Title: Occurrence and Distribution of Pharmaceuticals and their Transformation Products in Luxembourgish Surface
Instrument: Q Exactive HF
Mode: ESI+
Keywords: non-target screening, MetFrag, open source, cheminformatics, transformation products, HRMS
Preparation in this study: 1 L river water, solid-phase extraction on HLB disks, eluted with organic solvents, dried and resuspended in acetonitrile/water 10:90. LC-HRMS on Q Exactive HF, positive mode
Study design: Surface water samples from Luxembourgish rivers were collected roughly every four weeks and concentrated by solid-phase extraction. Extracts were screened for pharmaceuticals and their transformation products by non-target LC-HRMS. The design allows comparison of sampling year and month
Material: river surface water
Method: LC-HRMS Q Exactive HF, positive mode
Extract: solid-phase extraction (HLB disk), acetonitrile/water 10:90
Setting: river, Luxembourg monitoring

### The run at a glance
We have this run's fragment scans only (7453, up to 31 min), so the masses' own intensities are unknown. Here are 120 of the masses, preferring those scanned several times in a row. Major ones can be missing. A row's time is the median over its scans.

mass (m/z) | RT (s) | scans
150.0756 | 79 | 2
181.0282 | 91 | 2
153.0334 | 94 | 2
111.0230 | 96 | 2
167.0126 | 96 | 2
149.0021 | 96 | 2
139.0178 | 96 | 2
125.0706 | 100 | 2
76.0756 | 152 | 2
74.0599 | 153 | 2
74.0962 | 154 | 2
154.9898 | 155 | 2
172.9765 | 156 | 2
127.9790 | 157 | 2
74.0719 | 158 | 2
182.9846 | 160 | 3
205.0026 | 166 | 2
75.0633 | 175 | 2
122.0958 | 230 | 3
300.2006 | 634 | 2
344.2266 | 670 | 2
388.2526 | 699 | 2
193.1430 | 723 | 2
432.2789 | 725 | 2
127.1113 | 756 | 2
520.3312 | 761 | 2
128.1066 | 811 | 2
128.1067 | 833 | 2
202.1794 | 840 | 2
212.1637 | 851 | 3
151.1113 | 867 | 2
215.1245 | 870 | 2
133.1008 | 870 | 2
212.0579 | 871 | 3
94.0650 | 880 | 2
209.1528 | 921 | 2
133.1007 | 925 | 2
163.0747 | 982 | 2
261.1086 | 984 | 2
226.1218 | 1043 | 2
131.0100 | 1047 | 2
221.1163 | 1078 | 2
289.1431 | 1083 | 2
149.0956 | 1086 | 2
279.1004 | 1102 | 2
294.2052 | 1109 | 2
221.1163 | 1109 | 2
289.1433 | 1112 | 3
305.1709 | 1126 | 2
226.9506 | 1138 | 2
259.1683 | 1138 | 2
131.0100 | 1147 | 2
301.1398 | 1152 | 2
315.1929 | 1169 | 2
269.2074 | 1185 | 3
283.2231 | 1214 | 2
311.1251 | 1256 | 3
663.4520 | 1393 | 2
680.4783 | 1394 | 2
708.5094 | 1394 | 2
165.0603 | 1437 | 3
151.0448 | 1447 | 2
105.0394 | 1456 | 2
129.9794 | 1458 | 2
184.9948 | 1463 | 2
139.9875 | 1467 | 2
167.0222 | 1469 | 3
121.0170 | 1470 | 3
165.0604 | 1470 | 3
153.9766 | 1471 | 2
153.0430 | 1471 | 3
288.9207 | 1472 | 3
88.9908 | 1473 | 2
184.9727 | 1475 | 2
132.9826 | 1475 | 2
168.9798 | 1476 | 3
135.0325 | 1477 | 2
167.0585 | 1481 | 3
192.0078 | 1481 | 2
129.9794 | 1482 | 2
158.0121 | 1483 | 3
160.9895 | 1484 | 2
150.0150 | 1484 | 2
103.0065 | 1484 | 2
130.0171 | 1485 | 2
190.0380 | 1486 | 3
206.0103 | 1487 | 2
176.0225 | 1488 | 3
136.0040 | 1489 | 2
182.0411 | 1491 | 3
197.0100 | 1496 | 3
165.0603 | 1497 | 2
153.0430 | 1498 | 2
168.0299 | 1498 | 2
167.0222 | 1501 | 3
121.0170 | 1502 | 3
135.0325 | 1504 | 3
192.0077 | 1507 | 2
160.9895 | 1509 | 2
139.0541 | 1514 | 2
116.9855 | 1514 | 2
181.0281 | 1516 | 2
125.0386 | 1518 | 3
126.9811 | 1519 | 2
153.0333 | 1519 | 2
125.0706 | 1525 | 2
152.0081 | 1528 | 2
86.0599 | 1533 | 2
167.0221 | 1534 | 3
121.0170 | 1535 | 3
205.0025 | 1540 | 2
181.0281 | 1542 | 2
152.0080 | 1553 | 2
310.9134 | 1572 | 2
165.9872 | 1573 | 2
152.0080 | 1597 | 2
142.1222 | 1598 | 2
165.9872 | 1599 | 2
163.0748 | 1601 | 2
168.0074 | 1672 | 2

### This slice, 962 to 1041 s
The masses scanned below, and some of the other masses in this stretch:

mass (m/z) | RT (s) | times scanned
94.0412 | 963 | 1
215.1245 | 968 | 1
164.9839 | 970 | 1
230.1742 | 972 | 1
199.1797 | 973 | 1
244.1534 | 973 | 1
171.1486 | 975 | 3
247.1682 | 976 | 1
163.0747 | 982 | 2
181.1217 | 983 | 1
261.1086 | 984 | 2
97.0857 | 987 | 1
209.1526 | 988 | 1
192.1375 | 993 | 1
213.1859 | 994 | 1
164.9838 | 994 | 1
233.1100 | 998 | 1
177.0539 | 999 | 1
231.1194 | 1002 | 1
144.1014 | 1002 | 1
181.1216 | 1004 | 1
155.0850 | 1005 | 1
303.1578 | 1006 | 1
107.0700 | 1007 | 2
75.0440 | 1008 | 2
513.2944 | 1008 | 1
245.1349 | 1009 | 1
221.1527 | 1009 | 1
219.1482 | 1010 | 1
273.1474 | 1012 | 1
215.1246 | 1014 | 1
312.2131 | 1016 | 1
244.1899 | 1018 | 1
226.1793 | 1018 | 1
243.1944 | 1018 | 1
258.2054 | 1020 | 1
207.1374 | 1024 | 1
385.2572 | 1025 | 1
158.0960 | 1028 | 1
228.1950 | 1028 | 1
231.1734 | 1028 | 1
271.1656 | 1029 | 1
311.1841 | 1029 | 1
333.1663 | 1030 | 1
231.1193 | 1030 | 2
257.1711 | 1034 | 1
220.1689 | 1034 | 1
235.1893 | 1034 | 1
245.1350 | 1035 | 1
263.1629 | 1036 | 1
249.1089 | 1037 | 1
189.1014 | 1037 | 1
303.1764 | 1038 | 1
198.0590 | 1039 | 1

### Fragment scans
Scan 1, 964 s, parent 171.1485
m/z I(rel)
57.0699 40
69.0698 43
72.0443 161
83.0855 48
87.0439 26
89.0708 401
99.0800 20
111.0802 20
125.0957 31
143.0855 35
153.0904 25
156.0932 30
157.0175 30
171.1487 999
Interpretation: Tentatively 3-Cyclohexyl-1,1-dimethylurea, CN(C)C(=O)NC1CCCCC1 or a related isomer (C9H18N2O, [M+H]+).
Possible structures for C9H18N2O [M+H]+ (probability): 3-Cyclohexyl-1,1-dimethylurea, CN(C)C(=O)NC1CCCCC1 36% | other 64%
Assigned peaks: 57.0699 C4H9+ | 69.0698 C5H9+ | 72.0443 C3H6NO+ (loss of C6H13N) | 83.0855 C6H11+ (loss of C3H8N2O) | 89.0708 C3H9N2O+ (loss of C6H10) | 99.0800 C6H11O+ (loss of C3H8N2) | 111.0802 C7H11O+ (loss of C2H8N2) | 125.0957 C8H13O+ (loss of CH6N2) | 171.1487 C9H19N2O+ precursor

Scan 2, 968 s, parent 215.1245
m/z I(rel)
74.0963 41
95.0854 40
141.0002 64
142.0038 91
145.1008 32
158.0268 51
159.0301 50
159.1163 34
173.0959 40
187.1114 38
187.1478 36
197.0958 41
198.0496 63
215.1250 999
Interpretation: Not annotated.

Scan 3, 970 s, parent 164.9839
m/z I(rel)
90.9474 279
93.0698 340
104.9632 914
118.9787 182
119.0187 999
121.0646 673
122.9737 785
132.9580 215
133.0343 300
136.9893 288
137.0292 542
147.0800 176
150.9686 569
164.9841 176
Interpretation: Losses from the precursor: CO to 136.9893, CH4O to 132.9580, C2H2O to 122.9737, C2H4O2 to 104.9632.

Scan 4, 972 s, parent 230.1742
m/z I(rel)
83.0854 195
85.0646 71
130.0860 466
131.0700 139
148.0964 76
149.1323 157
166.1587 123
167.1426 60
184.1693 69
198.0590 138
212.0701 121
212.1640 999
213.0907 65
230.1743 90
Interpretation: Ion C12H24NO3+, likely [M+H]+ of C12H23NO3; structure open.
Possible structures for C12H23NO3 [M+H]+ (probability): N-cyclohexyl-2,4-dihydroxy-3,3-dimethylbutanamide, CC(C)(CO)C(O)C(=O)NC1CCCCC1 25% | other 75%
Assigned peaks: 83.0854 C6H11+ | 85.0646 C5H9O+ | 130.0860 C6H12NO2+ | 131.0700 C6H11O3+ (loss of C6H13N) | 148.0964 C6H14NO3+ (loss of C6H10) | 149.1323 C11H17+ | 166.1587 C11H20N+ (loss of CH2O2 + H2O) | 167.1426 C11H19O+ (loss of CH5NO2) | 184.1693 C11H22NO+ (loss of CH2O2) | 212.1640 C12H22NO2+ (loss of H2O) | 230.1743 C12H24NO3+ precursor

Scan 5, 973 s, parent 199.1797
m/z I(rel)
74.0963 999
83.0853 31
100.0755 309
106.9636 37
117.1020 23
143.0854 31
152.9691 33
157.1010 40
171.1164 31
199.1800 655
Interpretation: Tentatively 3-cyclohexyl-1,1-diethylurea, CCN(CC)C(=O)NC1CCCCC1 or a related isomer (C11H22N2O, [M+H]+).
Possible structures for C11H22N2O [M+H]+ (probability): 3-cyclohexyl-1,1-diethylurea, CCN(CC)C(=O)NC1CCCCC1 27% | other 73%
Assigned peaks: 74.0963 C4H12N+ | 100.0755 C5H10NO+ (loss of C6H13N) | 199.1800 C11H23N2O+ precursor

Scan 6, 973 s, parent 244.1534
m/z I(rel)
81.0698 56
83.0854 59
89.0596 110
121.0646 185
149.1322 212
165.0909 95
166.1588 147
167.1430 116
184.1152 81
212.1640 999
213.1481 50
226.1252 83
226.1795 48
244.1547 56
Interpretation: Ion formula probably C12H22NO4+. Another ion of the same compound would help confirm this.

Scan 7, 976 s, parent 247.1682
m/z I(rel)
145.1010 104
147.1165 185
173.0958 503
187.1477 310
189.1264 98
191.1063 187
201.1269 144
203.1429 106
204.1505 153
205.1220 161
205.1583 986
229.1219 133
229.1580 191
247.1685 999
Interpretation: The ion is C16H23O2+.
Assigned peaks: 145.1010 C11H13+ | 147.1165 C11H15+ | 173.0958 C12H13O+ (loss of C4H10O) | 187.1477 C14H19+ (loss of C2H4O2) | 189.1264 C13H17O+ (loss of C3H6O) | 191.1063 C12H15O2+ (loss of C4H8) | 201.1269 C14H17O+ (loss of C2H6O) | 203.1429 C14H19O+ (loss of C2H4O) | 204.1505 C14H20O+• | 205.1220 C13H17O2+ (loss of C3H6) | 205.1583 C14H21O+ (loss of C2H2O) | 229.1580 C16H21O+ (loss of H2O) | 247.1685 C16H23O2+ precursor

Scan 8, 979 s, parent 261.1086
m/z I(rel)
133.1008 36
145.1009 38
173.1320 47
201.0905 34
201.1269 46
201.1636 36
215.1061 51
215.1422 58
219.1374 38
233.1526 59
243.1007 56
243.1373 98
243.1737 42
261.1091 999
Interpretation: Ion formula probably C13H18NaO4+. A better scan would help confirm this.

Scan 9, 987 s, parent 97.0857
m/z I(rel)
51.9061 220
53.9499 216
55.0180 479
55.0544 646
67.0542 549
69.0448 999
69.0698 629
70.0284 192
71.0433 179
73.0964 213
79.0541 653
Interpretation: Unassigned.

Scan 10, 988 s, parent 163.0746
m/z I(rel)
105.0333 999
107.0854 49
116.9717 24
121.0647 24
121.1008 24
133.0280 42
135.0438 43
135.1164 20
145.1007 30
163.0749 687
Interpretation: The ion is C10H11O2+.
Possible structures for C10H10O2 [M+H]+ (probability): Allyl benzoate, C=CCOC(=O)c1ccccc1 34% | Benzoylacetone, CC(=O)CC(=O)c1ccccc1 10% | cyclopropyl benzoate, O=C(OC1CC1)c1ccccc1 6% | other 50%
Assigned peaks: 105.0333 C7H5O+ (loss of C3H6O) | 107.0854 C8H11+ (loss of C2O2) | 133.0280 C8H5O2+ (loss of C2H6) | 135.0438 C8H7O2+ (loss of C2H4) | 163.0749 C10H11O2+ precursor

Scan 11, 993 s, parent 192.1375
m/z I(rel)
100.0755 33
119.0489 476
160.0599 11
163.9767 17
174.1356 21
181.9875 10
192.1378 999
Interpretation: The ion is C12H18NO+. A better scan would help confirm this.
Assigned peaks: 100.0755 C5H10NO+ (loss of C7H8) | 119.0489 C8H7O+ (loss of C4H11N) | 192.1378 C12H18NO+ precursor

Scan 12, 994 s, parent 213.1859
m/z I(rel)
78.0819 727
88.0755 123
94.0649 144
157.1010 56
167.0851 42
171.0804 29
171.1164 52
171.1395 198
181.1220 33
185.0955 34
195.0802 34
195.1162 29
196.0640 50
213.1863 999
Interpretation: Losses from the precursor: C3H6 to 171.1395.

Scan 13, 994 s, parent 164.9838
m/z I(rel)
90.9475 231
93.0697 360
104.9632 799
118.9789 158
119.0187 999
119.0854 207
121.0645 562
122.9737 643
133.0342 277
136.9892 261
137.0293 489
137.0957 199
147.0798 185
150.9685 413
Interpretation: Losses from the precursor: CO to 136.9892, C2H2O to 122.9737, CH2O2 to 118.9789, C2H4O2 to 104.9632.

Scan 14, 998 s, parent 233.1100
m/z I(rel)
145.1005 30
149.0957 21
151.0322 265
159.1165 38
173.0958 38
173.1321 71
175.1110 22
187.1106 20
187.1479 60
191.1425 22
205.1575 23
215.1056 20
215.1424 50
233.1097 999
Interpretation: Tentatively N-Cyclohexyl-1,3-benzothiazol-2-amine, c1ccc2sc(NC3CCCCC3)nc2c1 or a related isomer (C13H16N2S, [M+H]+). A better scan would help confirm this.
Assigned peaks: 145.1005 C11H13+ (loss of C2H4N2S) | 151.0322 C7H7N2S+ (loss of C6H10) | 159.1165 C12H15+ (loss of CH2N2S) | 173.1321 C13H17+ (loss of N2S) | 233.1097 C13H17N2S+ precursor

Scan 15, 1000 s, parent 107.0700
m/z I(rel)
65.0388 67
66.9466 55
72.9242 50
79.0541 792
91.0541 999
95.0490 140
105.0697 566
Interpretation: Ion formula probably C4H11O3+. This spectrum alone may not be enough to confirm it.

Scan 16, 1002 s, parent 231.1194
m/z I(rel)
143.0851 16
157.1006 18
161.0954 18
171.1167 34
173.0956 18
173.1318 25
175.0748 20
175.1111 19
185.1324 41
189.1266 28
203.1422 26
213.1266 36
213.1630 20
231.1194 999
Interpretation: By mass alone: 173.1318 C13H17+, 171.1167 C13H15+, 157.1006 C12H13+, 143.0851 C11H11+.

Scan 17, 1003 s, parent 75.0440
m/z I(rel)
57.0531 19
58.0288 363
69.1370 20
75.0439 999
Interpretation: Ion C3H7O2+, likely [M+H]+ of C3H6O2; structure open.

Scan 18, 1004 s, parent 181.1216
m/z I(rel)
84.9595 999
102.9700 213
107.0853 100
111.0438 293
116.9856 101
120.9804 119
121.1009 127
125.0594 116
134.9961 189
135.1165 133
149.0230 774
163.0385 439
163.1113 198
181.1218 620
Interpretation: Ion C11H17O2+, likely [M+H]+ of C11H16O2; structure open. Some main peaks are unassigned, so the spectrum may be mixed.

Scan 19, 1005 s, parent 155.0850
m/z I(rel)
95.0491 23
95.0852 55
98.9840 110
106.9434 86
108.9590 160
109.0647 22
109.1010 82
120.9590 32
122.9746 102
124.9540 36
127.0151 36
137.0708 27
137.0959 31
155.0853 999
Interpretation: Unknown.

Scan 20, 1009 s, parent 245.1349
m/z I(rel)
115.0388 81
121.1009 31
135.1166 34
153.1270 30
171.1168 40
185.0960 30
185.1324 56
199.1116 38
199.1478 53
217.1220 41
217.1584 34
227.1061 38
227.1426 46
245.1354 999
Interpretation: By mass alone: 171.1168 C13H15+, 135.1166 C10H15+, 121.1009 C9H13+.

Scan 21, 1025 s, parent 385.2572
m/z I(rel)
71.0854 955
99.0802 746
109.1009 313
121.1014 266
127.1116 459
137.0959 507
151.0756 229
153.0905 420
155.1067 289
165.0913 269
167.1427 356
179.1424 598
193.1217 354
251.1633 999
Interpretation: Ion formula probably C21H37O6+.
Assigned peaks: 71.0854 C5H11+ | 99.0802 C6H11O+ | 109.1009 C8H13+ | 121.1014 C9H13+ | 127.1116 C8H15O+ | 137.0959 C9H13O+ | 151.0756 C9H11O2+ | 153.0905 C9H13O2+ | 155.1067 C9H15O2+ | 165.0913 C10H13O2+ | 167.1427 C11H19O+ | 179.1424 C12H19O+ | 193.1217 C12H17O2+ | 251.1633 C15H23O3+

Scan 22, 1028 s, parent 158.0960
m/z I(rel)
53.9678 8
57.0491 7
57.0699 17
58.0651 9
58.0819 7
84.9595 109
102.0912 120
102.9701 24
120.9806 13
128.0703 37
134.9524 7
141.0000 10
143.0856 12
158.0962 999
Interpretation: Ion formula probably C11H12N+. Another ion of the same compound would help confirm this.

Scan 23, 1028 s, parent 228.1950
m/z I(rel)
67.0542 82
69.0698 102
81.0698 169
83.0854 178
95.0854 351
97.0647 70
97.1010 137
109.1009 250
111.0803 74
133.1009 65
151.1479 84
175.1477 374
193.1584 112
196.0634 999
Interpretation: Ion formula probably C13H26NO2+.
Assigned peaks: 67.0542 C5H7+ | 69.0698 C5H9+ | 81.0698 C6H9+ | 83.0854 C6H11+ | 95.0854 C7H11+ | 97.0647 C6H9O+ | 97.1010 C7H13+ | 109.1009 C8H13+ | 111.0803 C7H11O+ | 133.1009 C10H13+ | 151.1479 C11H19+ (loss of C2H7NO2) | 175.1477 C13H19+ (loss of 2 H2O + NH3) | 193.1584 C13H21O+ (loss of H2O + NH3)

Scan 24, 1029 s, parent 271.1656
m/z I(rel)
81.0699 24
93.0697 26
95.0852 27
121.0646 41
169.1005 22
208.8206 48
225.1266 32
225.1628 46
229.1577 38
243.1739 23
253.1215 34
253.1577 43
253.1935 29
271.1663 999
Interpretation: Ion formula probably C16H24NaO2+. Another ion of the same compound would help confirm this.
Assigned peaks: 81.0699 C6H9+ | 93.0697 C7H9+ | 95.0852 C7H11+ | 121.0646 C8H9O+ | 169.1005 C13H13+ | 229.1577 C16H21O+ | 271.1663 C16H24NaO2+ precursor

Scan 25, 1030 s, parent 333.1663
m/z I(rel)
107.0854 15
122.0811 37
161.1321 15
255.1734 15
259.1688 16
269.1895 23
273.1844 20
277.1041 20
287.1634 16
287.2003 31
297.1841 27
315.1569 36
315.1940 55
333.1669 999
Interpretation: Ion formula probably C17H26NaO5+.

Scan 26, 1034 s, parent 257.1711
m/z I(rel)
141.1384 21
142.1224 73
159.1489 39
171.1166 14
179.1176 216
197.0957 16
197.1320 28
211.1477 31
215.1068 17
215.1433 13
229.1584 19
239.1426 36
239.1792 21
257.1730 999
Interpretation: Ion formula probably C12H26NaO4+. Another ion of the same compound would help confirm this.

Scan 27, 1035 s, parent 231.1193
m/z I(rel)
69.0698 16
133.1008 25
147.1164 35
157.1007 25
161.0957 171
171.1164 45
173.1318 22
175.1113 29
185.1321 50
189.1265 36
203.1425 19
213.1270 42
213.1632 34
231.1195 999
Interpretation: By mass alone: 173.1318 C13H17+, 171.1164 C13H15+, 157.1007 C12H13+, 147.1164 C11H15+, 133.1008 C10H13+, 69.0698 C5H9+.

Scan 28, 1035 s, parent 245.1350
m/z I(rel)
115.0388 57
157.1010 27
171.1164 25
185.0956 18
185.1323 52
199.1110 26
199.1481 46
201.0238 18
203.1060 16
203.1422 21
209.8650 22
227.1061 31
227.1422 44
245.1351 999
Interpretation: By mass alone: 171.1164 C13H15+, 157.1010 C12H13+.

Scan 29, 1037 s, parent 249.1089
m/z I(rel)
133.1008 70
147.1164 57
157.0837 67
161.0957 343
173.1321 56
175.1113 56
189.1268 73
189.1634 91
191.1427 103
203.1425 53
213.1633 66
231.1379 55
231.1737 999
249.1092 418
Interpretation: The ion is C12H18NaO4+. Another ion of the same compound would help confirm this.

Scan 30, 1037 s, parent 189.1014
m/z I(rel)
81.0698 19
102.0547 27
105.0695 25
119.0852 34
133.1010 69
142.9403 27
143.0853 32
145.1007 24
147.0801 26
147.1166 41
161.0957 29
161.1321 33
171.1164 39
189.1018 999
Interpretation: Ion formula probably C11H13N2O+.

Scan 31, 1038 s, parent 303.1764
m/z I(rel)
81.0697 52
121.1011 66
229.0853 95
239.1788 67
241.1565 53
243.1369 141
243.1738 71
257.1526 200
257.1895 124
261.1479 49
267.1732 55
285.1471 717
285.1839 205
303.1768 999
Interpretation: Ion formula probably C13H28NaO6+. Another ion of the same compound would help confirm this.

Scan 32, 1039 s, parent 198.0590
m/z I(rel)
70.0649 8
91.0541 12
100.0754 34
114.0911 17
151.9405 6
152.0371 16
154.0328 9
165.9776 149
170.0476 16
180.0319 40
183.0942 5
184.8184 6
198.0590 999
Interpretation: Ion formula probably C6H13FNO3S+. This spectrum alone may not be enough to confirm it.

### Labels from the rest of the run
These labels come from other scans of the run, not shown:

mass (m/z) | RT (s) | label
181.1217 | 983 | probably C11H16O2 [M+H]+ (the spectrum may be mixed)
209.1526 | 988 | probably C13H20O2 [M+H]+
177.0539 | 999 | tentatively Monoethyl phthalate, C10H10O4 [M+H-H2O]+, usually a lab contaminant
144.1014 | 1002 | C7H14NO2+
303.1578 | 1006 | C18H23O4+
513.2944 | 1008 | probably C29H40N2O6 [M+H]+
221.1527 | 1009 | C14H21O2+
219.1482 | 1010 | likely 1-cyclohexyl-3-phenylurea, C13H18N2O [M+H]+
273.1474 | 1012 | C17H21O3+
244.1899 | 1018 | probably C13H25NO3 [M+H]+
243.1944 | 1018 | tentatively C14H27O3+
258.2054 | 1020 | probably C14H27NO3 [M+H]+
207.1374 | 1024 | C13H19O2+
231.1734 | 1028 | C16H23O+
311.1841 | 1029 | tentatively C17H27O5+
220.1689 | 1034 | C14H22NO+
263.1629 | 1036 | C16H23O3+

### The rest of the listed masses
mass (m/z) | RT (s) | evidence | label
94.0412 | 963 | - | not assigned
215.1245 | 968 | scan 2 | not assigned
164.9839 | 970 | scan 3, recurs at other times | not assigned (perhaps background, or a peak's tail)
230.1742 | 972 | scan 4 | probably C12H23NO3 [M+H]+
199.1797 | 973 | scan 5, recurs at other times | tentatively 3-cyclohexyl-1,1-diethylurea or an isomer, C11H22N2O [M+H]+ (perhaps background, or a peak's tail)
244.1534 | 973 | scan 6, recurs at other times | tentatively C12H22NO4+ (perhaps background, or a peak's tail)
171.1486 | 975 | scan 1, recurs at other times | tentatively 3-Cyclohexyl-1,1-dimethylurea or an isomer, C9H18N2O [M+H]+ (perhaps background, or a peak's tail)
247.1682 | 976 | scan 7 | C16H23O2+
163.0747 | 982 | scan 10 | C10H11O2+
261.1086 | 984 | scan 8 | tentatively C13H18NaO4+
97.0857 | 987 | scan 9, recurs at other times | not assigned (perhaps background, or a peak's tail)
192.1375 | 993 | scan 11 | probably C12H18NO+
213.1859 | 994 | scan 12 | not assigned
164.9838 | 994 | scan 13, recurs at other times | not assigned (perhaps background, or a peak's tail)
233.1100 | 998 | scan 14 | tentatively N-Cyclohexyl-1,3-benzothiazol-2-amine or an isomer, C13H16N2S [M+H]+, usually a lab contaminant
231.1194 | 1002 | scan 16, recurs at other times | not assigned (perhaps background, or a peak's tail)
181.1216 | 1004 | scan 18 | probably C11H16O2 [M+H]+ (the spectrum may be mixed)
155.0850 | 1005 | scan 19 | not assigned
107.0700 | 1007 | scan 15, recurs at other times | tentatively C4H11O3+ (perhaps background, or a peak's tail)
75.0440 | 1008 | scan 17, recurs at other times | probably C3H6O2 [M+H]+ (perhaps background, or a peak's tail)
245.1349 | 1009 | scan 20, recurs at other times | not assigned (perhaps background, or a peak's tail)
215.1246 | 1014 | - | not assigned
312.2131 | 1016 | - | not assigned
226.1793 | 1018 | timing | probably [M+H-H2O]+ of the molecule that gives 244.1899 (C13H25NO3)
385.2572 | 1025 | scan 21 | tentatively C21H37O6+
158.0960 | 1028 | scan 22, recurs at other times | tentatively C11H12N+ (perhaps background, or a peak's tail)
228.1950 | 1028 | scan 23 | tentatively C13H26NO2+
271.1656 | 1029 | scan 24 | tentatively C16H24NaO2+
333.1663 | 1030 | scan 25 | tentatively C17H26NaO5+
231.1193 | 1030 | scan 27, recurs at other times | not assigned (perhaps background, or a peak's tail)
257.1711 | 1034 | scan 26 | tentatively C12H26NaO4+
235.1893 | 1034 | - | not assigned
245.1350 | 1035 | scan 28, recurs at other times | not assigned (perhaps background, or a peak's tail)
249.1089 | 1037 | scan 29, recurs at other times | probably C12H18NaO4+ (perhaps background, or a peak's tail)
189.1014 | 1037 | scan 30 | tentatively C11H13N2O+
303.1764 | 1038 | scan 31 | tentatively C13H28NaO6+
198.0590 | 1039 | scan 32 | tentatively C6H13FNO3S+

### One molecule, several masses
- At 1018 s, 2 masses probably come from one molecule, C13H25NO3: 244.1899 [M+H]+ and 226.1793 [M+H-H2O]+.